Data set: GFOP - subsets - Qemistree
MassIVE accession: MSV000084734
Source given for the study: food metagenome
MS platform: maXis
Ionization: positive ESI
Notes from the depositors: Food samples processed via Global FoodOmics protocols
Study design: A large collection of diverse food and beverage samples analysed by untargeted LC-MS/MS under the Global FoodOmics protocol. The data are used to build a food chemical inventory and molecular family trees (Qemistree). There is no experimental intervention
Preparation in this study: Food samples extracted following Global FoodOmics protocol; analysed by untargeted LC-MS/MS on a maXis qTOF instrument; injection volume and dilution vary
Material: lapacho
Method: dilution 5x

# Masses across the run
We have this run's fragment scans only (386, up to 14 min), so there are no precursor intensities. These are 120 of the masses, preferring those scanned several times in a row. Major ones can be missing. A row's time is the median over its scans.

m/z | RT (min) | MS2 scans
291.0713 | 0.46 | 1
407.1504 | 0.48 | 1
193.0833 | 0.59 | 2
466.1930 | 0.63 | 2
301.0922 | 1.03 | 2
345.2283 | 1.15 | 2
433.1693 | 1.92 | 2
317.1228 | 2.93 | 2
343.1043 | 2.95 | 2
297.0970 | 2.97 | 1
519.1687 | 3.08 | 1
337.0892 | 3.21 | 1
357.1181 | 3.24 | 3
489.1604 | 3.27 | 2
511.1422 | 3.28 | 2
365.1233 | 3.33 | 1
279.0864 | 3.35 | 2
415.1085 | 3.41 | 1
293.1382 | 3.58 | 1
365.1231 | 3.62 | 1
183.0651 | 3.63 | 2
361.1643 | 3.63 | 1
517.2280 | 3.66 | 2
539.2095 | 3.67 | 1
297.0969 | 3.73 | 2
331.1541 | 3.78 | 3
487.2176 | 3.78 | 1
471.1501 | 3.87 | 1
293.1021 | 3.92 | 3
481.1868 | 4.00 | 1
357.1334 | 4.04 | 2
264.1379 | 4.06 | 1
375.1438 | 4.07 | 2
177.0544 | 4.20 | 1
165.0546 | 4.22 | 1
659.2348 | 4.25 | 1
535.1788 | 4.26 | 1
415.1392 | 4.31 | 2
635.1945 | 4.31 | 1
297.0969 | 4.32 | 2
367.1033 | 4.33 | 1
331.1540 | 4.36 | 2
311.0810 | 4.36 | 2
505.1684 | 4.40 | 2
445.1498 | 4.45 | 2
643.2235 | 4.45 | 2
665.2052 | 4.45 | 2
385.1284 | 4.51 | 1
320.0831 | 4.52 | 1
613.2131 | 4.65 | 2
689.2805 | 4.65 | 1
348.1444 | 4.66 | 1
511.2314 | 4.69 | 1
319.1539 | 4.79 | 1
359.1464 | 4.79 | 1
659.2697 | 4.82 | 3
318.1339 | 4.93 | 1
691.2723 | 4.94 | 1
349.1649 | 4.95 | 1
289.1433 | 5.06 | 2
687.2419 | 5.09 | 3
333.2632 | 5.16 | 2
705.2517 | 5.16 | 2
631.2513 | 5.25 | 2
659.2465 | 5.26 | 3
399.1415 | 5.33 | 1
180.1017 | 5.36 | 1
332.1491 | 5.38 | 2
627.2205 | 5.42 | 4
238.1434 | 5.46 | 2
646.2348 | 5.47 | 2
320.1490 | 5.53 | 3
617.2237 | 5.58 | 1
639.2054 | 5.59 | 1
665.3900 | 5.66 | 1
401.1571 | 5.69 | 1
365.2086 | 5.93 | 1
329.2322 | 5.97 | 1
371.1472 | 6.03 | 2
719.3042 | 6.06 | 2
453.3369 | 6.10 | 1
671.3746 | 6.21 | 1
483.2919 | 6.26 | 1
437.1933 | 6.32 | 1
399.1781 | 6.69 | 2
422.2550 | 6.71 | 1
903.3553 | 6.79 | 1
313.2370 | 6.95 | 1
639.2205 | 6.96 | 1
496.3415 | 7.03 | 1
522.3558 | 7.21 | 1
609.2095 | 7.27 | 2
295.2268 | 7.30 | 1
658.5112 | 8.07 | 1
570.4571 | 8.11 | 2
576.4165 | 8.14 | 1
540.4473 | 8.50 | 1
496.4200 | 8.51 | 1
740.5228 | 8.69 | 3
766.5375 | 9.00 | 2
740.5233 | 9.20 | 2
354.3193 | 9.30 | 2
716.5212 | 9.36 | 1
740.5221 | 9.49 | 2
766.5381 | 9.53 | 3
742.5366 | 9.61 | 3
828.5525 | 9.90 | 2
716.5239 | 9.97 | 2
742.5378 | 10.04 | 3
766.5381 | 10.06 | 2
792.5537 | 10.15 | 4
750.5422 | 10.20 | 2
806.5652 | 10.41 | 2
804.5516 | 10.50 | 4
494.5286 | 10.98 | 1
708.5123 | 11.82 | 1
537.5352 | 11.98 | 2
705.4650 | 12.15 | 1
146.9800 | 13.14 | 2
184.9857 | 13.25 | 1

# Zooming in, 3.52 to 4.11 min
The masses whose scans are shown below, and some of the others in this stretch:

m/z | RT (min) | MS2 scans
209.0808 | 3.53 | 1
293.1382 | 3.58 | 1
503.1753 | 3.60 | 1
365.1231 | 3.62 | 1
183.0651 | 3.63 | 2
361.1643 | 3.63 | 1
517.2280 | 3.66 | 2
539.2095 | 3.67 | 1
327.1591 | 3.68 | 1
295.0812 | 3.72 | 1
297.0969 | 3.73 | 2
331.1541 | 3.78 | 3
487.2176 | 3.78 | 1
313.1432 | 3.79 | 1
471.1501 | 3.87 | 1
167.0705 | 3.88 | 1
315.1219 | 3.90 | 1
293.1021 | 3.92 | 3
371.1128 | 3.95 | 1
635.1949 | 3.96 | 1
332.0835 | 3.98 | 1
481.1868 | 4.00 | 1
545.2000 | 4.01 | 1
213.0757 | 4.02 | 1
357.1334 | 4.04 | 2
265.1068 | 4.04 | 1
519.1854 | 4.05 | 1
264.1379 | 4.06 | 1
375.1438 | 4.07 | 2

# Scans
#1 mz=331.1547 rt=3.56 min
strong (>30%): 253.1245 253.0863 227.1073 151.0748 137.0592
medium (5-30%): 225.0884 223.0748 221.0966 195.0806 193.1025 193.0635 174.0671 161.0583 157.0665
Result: Composition C19H23O5+; not identified further.
Annotated peaks: 253.0863: C16H13O3+; 227.1073: C15H15O2+; 221.0966: C16H13O+; 195.0806: C14H11O+; 174.0671: C11H10O2+•; 151.0748: C9H11O2+; 137.0592: C8H9O2+

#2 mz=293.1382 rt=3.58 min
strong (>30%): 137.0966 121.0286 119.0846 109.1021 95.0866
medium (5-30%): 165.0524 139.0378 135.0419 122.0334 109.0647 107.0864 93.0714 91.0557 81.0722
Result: By mass alone: 137.0966 C9H13O+, 109.0647 C7H9O+. No formula scored well. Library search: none.

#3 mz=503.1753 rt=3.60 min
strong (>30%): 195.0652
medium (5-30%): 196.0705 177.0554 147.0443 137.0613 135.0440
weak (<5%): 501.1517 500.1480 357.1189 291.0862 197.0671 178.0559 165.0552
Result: Likely formula C22H30O13 ([M+H]+, ion C22H31O13+).
Structure candidates for C22H30O13 [M+H]+, most likely first: 0.20 C=CC1C2=CCOC(=O)C2=COC1OC1OC(COC2OC(C)C(O)C(O)C2O)C(O)C(O)C1O (in silico); 0.05 Clemomandshuricoside B, COc1cc(C=CC(=O)OC2OC(COC3OC(C)C(O)C(O)C3O)C(O)C(O)C2O)ccc1O; 0.75 other
Annotated peaks: 291.0862: C15H15O6+; 195.0652: C10H11O4+; 177.0554: C10H9O3+; 147.0443: C9H7O2+; 135.0440: C8H7O2+

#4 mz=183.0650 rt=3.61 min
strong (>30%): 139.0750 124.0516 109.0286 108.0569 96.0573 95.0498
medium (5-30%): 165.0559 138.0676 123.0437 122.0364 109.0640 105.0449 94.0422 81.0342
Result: Composition C9H11O4+; not identified further. Class: Benzene and substituted derivatives.
Annotated peaks: 139.0750: C8H11O2+ loss of CO2; 138.0676: C8H10O2+•; 124.0516: C7H8O2+•; 123.0437: C7H7O2+ loss of C2H4O2; 122.0364: C7H6O2+•; 109.0640: C7H9O+ loss of C2H2O3; 109.0286: C6H5O2+ loss of C3H6O2; 108.0569: C7H8O+•; 95.0498: C6H7O+ loss of C3H4O3; 94.0422: C6H6O+•; 81.0342: C5H5O+

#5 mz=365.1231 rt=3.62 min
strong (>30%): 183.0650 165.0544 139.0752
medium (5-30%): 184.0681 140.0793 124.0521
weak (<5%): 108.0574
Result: Ion formula probably C18H21O8+.
Annotated peaks: 183.0650: C9H11O4+; 165.0544: C9H9O3+; 139.0752: C8H11O2+; 124.0521: C7H8O2+•

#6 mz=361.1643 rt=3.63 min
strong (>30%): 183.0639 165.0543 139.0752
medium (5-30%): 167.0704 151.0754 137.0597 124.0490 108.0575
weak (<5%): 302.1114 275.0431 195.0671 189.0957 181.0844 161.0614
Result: Likely formula C20H24O6 ([M+H]+, ion C20H25O6+).
Annotated peaks: 167.0704: C9H11O3+; 165.0543: C9H9O3+; 151.0754: C9H11O2+; 139.0752: C8H11O2+; 137.0597: C8H9O2+

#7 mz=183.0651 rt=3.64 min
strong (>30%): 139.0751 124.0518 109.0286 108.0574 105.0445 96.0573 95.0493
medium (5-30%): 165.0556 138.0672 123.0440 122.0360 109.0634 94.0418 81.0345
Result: Composition C9H11O4+; not identified further. Class: Benzene and substituted derivatives.
Annotated peaks: 139.0751: C8H11O2+ loss of CO2; 138.0672: C8H10O2+•; 124.0518: C7H8O2+•; 123.0440: C7H7O2+ loss of C2H4O2; 122.0360: C7H6O2+•; 109.0286: C6H5O2+ loss of C3H6O2; 108.0574: C7H8O+•; 95.0493: C6H7O+ loss of C3H4O3; 94.0418: C6H6O+•

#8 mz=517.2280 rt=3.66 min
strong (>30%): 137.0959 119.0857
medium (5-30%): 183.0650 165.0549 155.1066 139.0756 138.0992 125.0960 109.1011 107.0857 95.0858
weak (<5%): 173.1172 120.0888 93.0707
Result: Composition C24H37O12+; not identified further. Class: Tannins.
Annotated peaks: 183.0650: C9H11O4+; 165.0549: C9H9O3+; 155.1066: C9H15O2+; 139.0756: C8H11O2+; 137.0959: C9H13O+; 125.0960: C8H13O+; 119.0857: C9H11+; 109.1011: C8H13+; 107.0857: C8H11+; 95.0858: C7H11+

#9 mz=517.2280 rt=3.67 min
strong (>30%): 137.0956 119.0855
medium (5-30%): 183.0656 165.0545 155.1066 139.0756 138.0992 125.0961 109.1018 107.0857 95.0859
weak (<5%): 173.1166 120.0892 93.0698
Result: Composition C24H37O12+; not identified further. Class: Tannins.
Annotated peaks: 183.0656: C9H11O4+; 165.0545: C9H9O3+; 155.1066: C9H15O2+; 139.0756: C8H11O2+; 137.0956: C9H13O+; 125.0961: C8H13O+; 119.0855: C9H11+; 109.1018: C8H13+; 107.0857: C8H11+; 95.0859: C7H11+; 93.0698: C7H9+

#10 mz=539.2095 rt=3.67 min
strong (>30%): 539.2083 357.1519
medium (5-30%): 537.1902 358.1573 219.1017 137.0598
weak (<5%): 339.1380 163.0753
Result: Likely formula C24H36O12 ([M+Na]+, ion C24H36NaO12+).
Annotated peaks: 539.2083: C24H36NaO12+ (precursor); 357.1519: C15H26NaO8+; 219.1017: C13H15O3+; 163.0753: C10H11O2+; 137.0598: C8H9O2+

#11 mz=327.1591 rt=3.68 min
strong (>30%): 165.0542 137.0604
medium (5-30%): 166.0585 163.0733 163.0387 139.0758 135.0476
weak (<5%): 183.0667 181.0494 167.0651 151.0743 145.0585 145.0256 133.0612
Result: Composition C20H23O4+; not identified further.
Annotated peaks: 181.0494: C9H9O4+; 165.0542: C9H9O3+; 163.0387: C9H7O3+; 139.0758: C8H11O2+; 137.0604: C8H9O2+

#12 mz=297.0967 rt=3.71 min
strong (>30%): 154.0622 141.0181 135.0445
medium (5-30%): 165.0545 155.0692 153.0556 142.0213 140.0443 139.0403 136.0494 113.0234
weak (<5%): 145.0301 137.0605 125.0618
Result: Ion formula probably C14H17O7+.
Annotated peaks: 165.0545: C9H9O3+; 154.0622: C8H10O3+•; 141.0181: C6H5O4+; 137.0605: C8H9O2+; 135.0445: C8H7O2+; 113.0234: C5H5O3+

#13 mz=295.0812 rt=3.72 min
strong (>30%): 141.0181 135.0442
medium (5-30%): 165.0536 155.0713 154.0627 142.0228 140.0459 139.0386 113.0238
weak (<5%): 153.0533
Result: Mass differences fit C2H8NO4P to 154.0627. By mass alone: 113.0238 C5H5O3+. No formula scored well. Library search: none.

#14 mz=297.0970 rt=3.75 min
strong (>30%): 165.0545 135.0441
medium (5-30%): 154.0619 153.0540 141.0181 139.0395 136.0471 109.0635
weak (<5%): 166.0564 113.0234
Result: Ion formula probably C14H17O7+.
Annotated peaks: 165.0545: C9H9O3+; 153.0540: C8H9O3+; 141.0181: C6H5O4+; 139.0395: C7H7O3+; 135.0441: C8H7O2+; 113.0234: C5H5O3+

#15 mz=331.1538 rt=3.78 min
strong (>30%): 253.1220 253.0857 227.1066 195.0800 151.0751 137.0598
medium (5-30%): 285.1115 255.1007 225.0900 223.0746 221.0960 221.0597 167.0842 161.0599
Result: Composition C19H23O5+; not identified further.
Annotated peaks: 285.1115: C17H17O4+ loss of C2H6O; 255.1007: C16H15O3+ loss of C3H8O2; 253.1220: C17H17O2+ loss of C2H6O3; 253.0857: C16H13O3+; 227.1066: C15H15O2+; 225.0900: C15H13O2+; 221.0960: C16H13O+; 195.0800: C14H11O+; 161.0599: C10H9O2+; 151.0751: C9H11O2+; 137.0598: C8H9O2+

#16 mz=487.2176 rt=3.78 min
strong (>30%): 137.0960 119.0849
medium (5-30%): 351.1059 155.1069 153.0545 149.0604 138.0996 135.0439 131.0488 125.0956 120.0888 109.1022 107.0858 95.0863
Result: Composition C23H35O11+; not identified further.
Annotated peaks: 155.1069: C9H15O2+; 153.0545: C8H9O3+; 149.0604: C9H9O2+; 137.0960: C9H13O+; 135.0439: C8H7O2+; 131.0488: C9H7O+; 125.0956: C8H13O+; 119.0849: C9H11+; 107.0858: C8H11+; 95.0863: C7H11+

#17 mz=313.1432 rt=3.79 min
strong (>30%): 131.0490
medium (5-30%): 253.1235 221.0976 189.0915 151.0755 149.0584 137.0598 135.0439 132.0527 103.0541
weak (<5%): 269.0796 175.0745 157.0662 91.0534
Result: Composition C19H21O4+; not identified further.
Structure candidates for C19H20O4 [M+H]+, most likely first: 0.18 COc1cc(C=CCC=Cc2ccc(O)c(OC)c2)ccc1O; 0.82 other
Annotated peaks: 189.0915: C12H13O2+; 151.0755: C9H11O2+; 137.0598: C8H9O2+; 135.0439: C8H7O2+; 131.0490: C9H7O+; 103.0541: C8H7+

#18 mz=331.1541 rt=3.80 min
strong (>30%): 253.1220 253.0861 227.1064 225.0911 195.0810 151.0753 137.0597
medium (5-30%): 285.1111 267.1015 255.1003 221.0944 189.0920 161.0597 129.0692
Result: Composition C19H23O5+; not identified further.
Annotated peaks: 285.1111: C17H17O4+ loss of C2H6O; 267.1015: C17H15O3+; 253.1220: C17H17O2+ loss of C2H6O3; 253.0861: C16H13O3+; 227.1064: C15H15O2+; 225.0911: C15H13O2+; 195.0810: C14H11O+; 161.0597: C10H9O2+; 151.0753: C9H11O2+; 137.0597: C8H9O2+; 129.0692: C10H9+

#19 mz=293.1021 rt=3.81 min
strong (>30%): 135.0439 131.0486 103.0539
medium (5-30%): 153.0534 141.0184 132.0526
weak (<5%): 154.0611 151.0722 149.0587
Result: Composition C15H17O6+; not identified further. Class: Cinnamic acids and derivatives.
Structure candidates for C15H18O7 [M+H-H2O]+, most likely first: 0.07 1-O-trans-cinnamoyl-beta-D-glucopyranose, O=C(C=Cc1ccccc1)OC1OC(CO)C(O)C(O)C1O; 0.07 t-Cinnamoyl glucose, O=C(C=Cc1ccccc1)OCC1OC(O)C(O)C(O)C1O; 0.86 other
Annotated peaks: 149.0587: C9H9O2+; 141.0184: C6H5O4+; 135.0439: C8H7O2+; 131.0486: C9H7O+; 103.0539: C8H7+

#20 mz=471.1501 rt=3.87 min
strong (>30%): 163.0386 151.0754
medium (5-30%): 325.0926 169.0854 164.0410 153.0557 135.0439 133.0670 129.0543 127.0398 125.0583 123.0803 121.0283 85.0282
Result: Likely formula C21H26O12 ([M+H]+, ion C21H27O12+).
Annotated peaks: 325.0926: C15H17O8+; 169.0854: C9H13O3+; 163.0386: C9H7O3+; 151.0754: C9H11O2+; 135.0439: C8H7O2+; 129.0543: C6H9O3+; 127.0398: C6H7O3+; 123.0803: C8H11O+; 121.0283: C7H5O2+; 85.0282: C4H5O2+

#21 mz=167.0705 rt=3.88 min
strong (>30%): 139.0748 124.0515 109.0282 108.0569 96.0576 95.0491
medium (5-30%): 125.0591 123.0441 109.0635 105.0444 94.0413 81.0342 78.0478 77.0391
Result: Composition C9H11O3+; not identified further. Class: Benzene and substituted derivatives.
Annotated peaks: 139.0748: C8H11O2+ loss of CO; 125.0591: C7H9O2+ loss of C2H2O; 124.0515: C7H8O2+•; 123.0441: C7H7O2+ loss of C2H4O; 109.0282: C6H5O2+ loss of C3H6O; 108.0569: C7H8O+•; 95.0491: C6H7O+ loss of C3H4O2; 94.0413: C6H6O+•; 81.0342: C5H5O+ loss of C4H6O2; 77.0391: C6H5+ loss of C3H6O3

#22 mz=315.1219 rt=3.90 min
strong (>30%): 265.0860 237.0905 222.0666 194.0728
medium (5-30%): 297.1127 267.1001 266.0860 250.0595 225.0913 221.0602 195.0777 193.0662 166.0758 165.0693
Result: Composition C18H19O5+; not identified further.
Annotated peaks: 297.1127: C18H17O4+ loss of H2O; 265.0860: C17H13O3+; 237.0905: C16H13O2+ loss of C2H6O3; 225.0913: C15H13O2+ loss of C3H6O3; 222.0666: C15H10O2+•; 221.0602: C15H9O2+; 194.0728: C14H10O+•; 165.0693: C13H9+

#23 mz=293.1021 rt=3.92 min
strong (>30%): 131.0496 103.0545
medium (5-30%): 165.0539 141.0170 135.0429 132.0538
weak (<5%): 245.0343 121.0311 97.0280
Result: Composition C15H17O6+; not identified further. Class: Cinnamic acids and derivatives.
Structure candidates for C15H18O7 [M+H-H2O]+, most likely first: 0.07 1-O-trans-cinnamoyl-beta-D-glucopyranose, O=C(C=Cc1ccccc1)OC1OC(CO)C(O)C(O)C1O; 0.07 t-Cinnamoyl glucose, O=C(C=Cc1ccccc1)OCC1OC(O)C(O)C(O)C1O; 0.86 other
Annotated peaks: 165.0539: C9H9O3+; 131.0496: C9H7O+; 103.0545: C8H7+

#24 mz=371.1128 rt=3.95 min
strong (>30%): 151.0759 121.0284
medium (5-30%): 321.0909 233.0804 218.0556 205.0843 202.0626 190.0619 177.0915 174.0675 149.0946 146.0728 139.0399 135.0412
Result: Ion formula probably C20H19O7+.
Annotated peaks: 233.0804: C13H13O4+; 177.0915: C11H13O2+; 151.0759: C9H11O2+; 139.0399: C7H7O3+; 121.0284: C7H5O2+

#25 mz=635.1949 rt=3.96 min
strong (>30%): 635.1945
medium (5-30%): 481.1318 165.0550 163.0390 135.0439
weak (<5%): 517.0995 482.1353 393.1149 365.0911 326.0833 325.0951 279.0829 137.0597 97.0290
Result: Likely formula C28H36O15 ([M+Na]+, ion C28H36NaO15+).
Annotated peaks: 635.1945: C28H36NaO15+ (precursor); 393.1149: C17H22NaO9+; 365.0911: C10H21O14+; 279.0829: C12H16NaO6+; 165.0550: C9H9O3+; 163.0390: C9H7O3+; 137.0597: C8H9O2+; 135.0439: C8H7O2+; 97.0290: C5H5O2+

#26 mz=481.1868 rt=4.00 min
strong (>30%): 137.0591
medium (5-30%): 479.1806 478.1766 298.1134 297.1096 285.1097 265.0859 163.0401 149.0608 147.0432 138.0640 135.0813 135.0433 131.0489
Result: Ion formula probably C27H29O8+. This scan alone may not settle the call.
Annotated peaks: 265.0859: C17H13O3+; 147.0432: C9H7O2+; 137.0591: C8H9O2+; 135.0813: C9H11O+; 135.0433: C8H7O2+; 131.0489: C9H7O+

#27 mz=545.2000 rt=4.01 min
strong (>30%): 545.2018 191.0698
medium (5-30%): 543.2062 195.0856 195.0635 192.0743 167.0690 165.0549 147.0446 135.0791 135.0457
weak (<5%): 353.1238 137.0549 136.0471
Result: Ion formula probably C26H34NaO11+.
Annotated peaks: 545.2018: C26H34NaO11+ (precursor); 353.1238: C17H21O8+; 195.0856: C7H15O6+; 195.0635: C8H12NaO4+; 191.0698: C11H11O3+; 165.0549: C9H9O3+; 147.0446: C9H7O2+

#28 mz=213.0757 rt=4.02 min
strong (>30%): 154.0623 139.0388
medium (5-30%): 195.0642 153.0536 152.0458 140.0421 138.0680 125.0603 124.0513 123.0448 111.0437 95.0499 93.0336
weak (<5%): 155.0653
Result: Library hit: 3,4,5-Trimethoxybenzoic acid; C10H12O5; [M+H]+; COc1cc(C(=O)O)cc(OC)c1OC. Belongs to Benzenoids / Benzene and substituted derivatives.
Annotated peaks: 195.0642: C10H11O4+ loss of H2O; 154.0623: C8H10O3+•; 153.0536: C8H9O3+ loss of C2H4O2; 139.0388: C7H7O3+ loss of C3H6O2; 138.0680: C8H10O2+•; 125.0603: C7H9O2+ loss of C3H4O3; 123.0448: C7H7O2+ loss of C3H6O3; 111.0437: C6H7O2+; 95.0499: C6H7O+; 93.0336: C6H5O+

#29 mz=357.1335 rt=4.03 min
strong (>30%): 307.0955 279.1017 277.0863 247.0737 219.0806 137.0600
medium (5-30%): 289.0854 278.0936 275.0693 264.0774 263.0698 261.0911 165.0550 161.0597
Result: Composition C20H21O6+; not identified further. Possibly formed in the source.
Annotated peaks: 307.0955: C19H15O4+; 289.0854: C19H13O3+; 279.1017: C18H15O3+ loss of C2H6O3; 278.0936: C18H14O3+•; 277.0863: C18H13O3+; 275.0693: C18H11O3+; 264.0774: C17H12O3+•; 263.0698: C17H11O3+; 261.0911: C18H13O2+; 219.0806: C16H11O+; 165.0550: C9H9O3+; 161.0597: C10H9O2+; 137.0600: C8H9O2+

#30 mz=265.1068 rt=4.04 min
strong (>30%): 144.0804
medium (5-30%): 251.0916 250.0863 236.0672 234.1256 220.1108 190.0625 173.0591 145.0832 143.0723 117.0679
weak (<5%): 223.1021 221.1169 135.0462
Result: Composition C14H17O5+; not identified further. This scan alone may not settle the call. Much of the strong signal is not assigned to this ion.

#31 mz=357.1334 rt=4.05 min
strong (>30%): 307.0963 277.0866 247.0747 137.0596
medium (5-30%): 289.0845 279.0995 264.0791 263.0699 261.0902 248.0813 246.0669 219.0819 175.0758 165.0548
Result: Composition C20H21O6+; not identified further. Possibly formed in the source.
Annotated peaks: 307.0963: C19H15O4+; 277.0866: C18H13O3+; 264.0791: C17H12O3+•; 263.0699: C17H11O3+; 261.0902: C18H13O2+; 247.0747: C17H11O2+; 246.0669: C17H10O2+•; 175.0758: C11H11O2+; 165.0548: C9H9O3+; 137.0596: C8H9O2+

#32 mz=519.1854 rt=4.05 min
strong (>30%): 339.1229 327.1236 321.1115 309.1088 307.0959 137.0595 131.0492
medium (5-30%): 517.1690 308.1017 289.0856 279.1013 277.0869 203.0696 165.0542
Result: [M+H]+ of C26H30O11; a weak lead is COc1cc(C2Oc3c(OC)cc(C=CC=O)cc3C2COC2OC(CO)C(O)C(O)C2O)ccc1O or something close to it. Class: 2-arylbenzofuran flavonoids.
Structure candidates for C26H30O11 [M+H]+, most likely first: 0.19 COc1cc(C2Oc3c(OC)cc(C=CC=O)cc3C2COC2OC(CO)C(O)C(O)C2O)ccc1O; 0.81 other
Annotated peaks: 339.1229: C20H19O5+; 327.1236: C19H19O5+; 321.1115: C20H17O4+; 307.0959: C19H15O4+; 279.1013: C18H15O3+; 277.0869: C18H13O3+; 203.0696: C12H11O3+; 165.0542: C9H9O3+; 137.0595: C8H9O2+; 131.0492: C9H7O+

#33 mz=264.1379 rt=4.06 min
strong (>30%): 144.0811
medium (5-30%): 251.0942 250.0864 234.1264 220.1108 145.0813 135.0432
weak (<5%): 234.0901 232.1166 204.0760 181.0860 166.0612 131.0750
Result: By mass alone: 144.0811 C10H10N+. Ranked ion formulas (unconfirmed): C18H18NO+, score 0.15. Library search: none.

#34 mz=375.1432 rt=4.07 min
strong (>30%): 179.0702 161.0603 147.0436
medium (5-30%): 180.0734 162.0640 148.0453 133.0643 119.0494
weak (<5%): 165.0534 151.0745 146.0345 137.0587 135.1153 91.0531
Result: Likely formula C20H22O7 ([M+H]+, ion C20H23O7+).
Structure candidates for C20H22O7 [M+H]+, most likely first: 0.21 Erythro-Guaiacylglycerol-beta-coniferyl aldehyde ether, COc1cc(C(O)C(CO)Oc2ccc(C=CC=O)cc2OC)ccc1O; 0.12 COc1cc(C(O)C(O)COc2ccc(C=CC=O)cc2OC)ccc1O; 0.67 other
Annotated peaks: 179.0702: C10H11O3+; 161.0603: C10H9O2+; 147.0436: C9H7O2+; 137.0587: C8H9O2+; 133.0643: C9H9O+; 119.0494: C8H7O+

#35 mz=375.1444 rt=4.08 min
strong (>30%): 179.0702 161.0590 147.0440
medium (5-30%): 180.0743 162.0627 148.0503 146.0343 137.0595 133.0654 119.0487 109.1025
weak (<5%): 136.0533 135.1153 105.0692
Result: Likely formula C20H22O7 ([M+H]+, ion C20H23O7+).
Structure candidates for C20H22O7 [M+H]+, most likely first: 0.21 Erythro-Guaiacylglycerol-beta-coniferyl aldehyde ether, COc1cc(C(O)C(CO)Oc2ccc(C=CC=O)cc2OC)ccc1O; 0.12 COc1cc(C(O)C(O)COc2ccc(C=CC=O)cc2OC)ccc1O; 0.67 other
Annotated peaks: 179.0702: C10H11O3+; 161.0590: C10H9O2+; 147.0440: C9H7O2+; 137.0595: C8H9O2+; 133.0654: C9H9O+; 119.0487: C8H7O+; 105.0692: C8H9+

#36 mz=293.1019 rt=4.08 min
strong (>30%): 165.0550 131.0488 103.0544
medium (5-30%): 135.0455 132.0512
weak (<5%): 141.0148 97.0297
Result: Composition C15H17O6+; not identified further. Class: Cinnamic acids and derivatives.
Structure candidates for C15H18O7 [M+H-H2O]+, most likely first: 0.07 1-O-trans-cinnamoyl-beta-D-glucopyranose, O=C(C=Cc1ccccc1)OC1OC(CO)C(O)C(O)C1O; 0.07 t-Cinnamoyl glucose, O=C(C=Cc1ccccc1)OCC1OC(O)C(O)C(O)C1O; 0.86 other
Annotated peaks: 165.0550: C9H9O3+; 131.0488: C9H7O+; 103.0544: C8H7+

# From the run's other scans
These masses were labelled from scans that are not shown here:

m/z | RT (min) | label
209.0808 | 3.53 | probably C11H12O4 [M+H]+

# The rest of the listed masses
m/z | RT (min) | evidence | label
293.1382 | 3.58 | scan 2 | unknown
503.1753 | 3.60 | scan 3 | probably C22H30O13 [M+H]+
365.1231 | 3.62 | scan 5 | tentatively C18H21O8+
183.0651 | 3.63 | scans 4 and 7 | C9H11O4+
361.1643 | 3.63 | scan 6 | probably C20H24O6 [M+H]+
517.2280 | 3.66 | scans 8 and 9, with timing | probably [M+H]+ of the molecule that gives 539.2095 (C24H36O12)
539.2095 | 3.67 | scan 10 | probably C24H36O12 [M+Na]+
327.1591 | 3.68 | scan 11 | C20H23O4+
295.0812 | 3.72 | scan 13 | unknown
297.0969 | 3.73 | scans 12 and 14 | tentatively C14H17O7+
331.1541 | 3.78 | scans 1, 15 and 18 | C19H23O5+
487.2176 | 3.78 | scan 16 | C23H35O11+
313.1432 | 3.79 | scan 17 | C19H21O4+
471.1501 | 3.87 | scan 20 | probably C21H26O12 [M+H]+
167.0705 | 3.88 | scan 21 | C9H11O3+
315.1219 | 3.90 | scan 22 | C18H19O5+
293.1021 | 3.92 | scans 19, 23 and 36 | C15H17O6+
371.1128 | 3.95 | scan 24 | tentatively C20H19O7+
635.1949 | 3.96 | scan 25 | probably C28H36O15 [M+Na]+
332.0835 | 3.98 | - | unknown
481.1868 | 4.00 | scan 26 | tentatively C27H29O8+
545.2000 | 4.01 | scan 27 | tentatively C26H34NaO11+
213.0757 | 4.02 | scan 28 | putatively 3,4,5-Trimethoxybenzoic acid, C10H12O5 [M+H]+
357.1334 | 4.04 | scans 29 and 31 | C20H21O6+
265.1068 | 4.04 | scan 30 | probably C14H17O5+ (the spectrum may be mixed)
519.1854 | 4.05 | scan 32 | tentatively COc1cc(C2Oc3c(OC)cc(C=CC=O)cc3C2COC2OC(CO)C(O)C(O)C2O)ccc1O or an isomer, C26H30O11 [M+H]+
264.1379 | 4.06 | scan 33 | unknown
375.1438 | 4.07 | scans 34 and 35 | probably C20H22O7 [M+H]+

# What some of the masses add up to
- At 3.67 min, 2 masses probably come from one molecule, C24H36O12: 539.2095 [M+Na]+ and 517.2280 [M+H]+.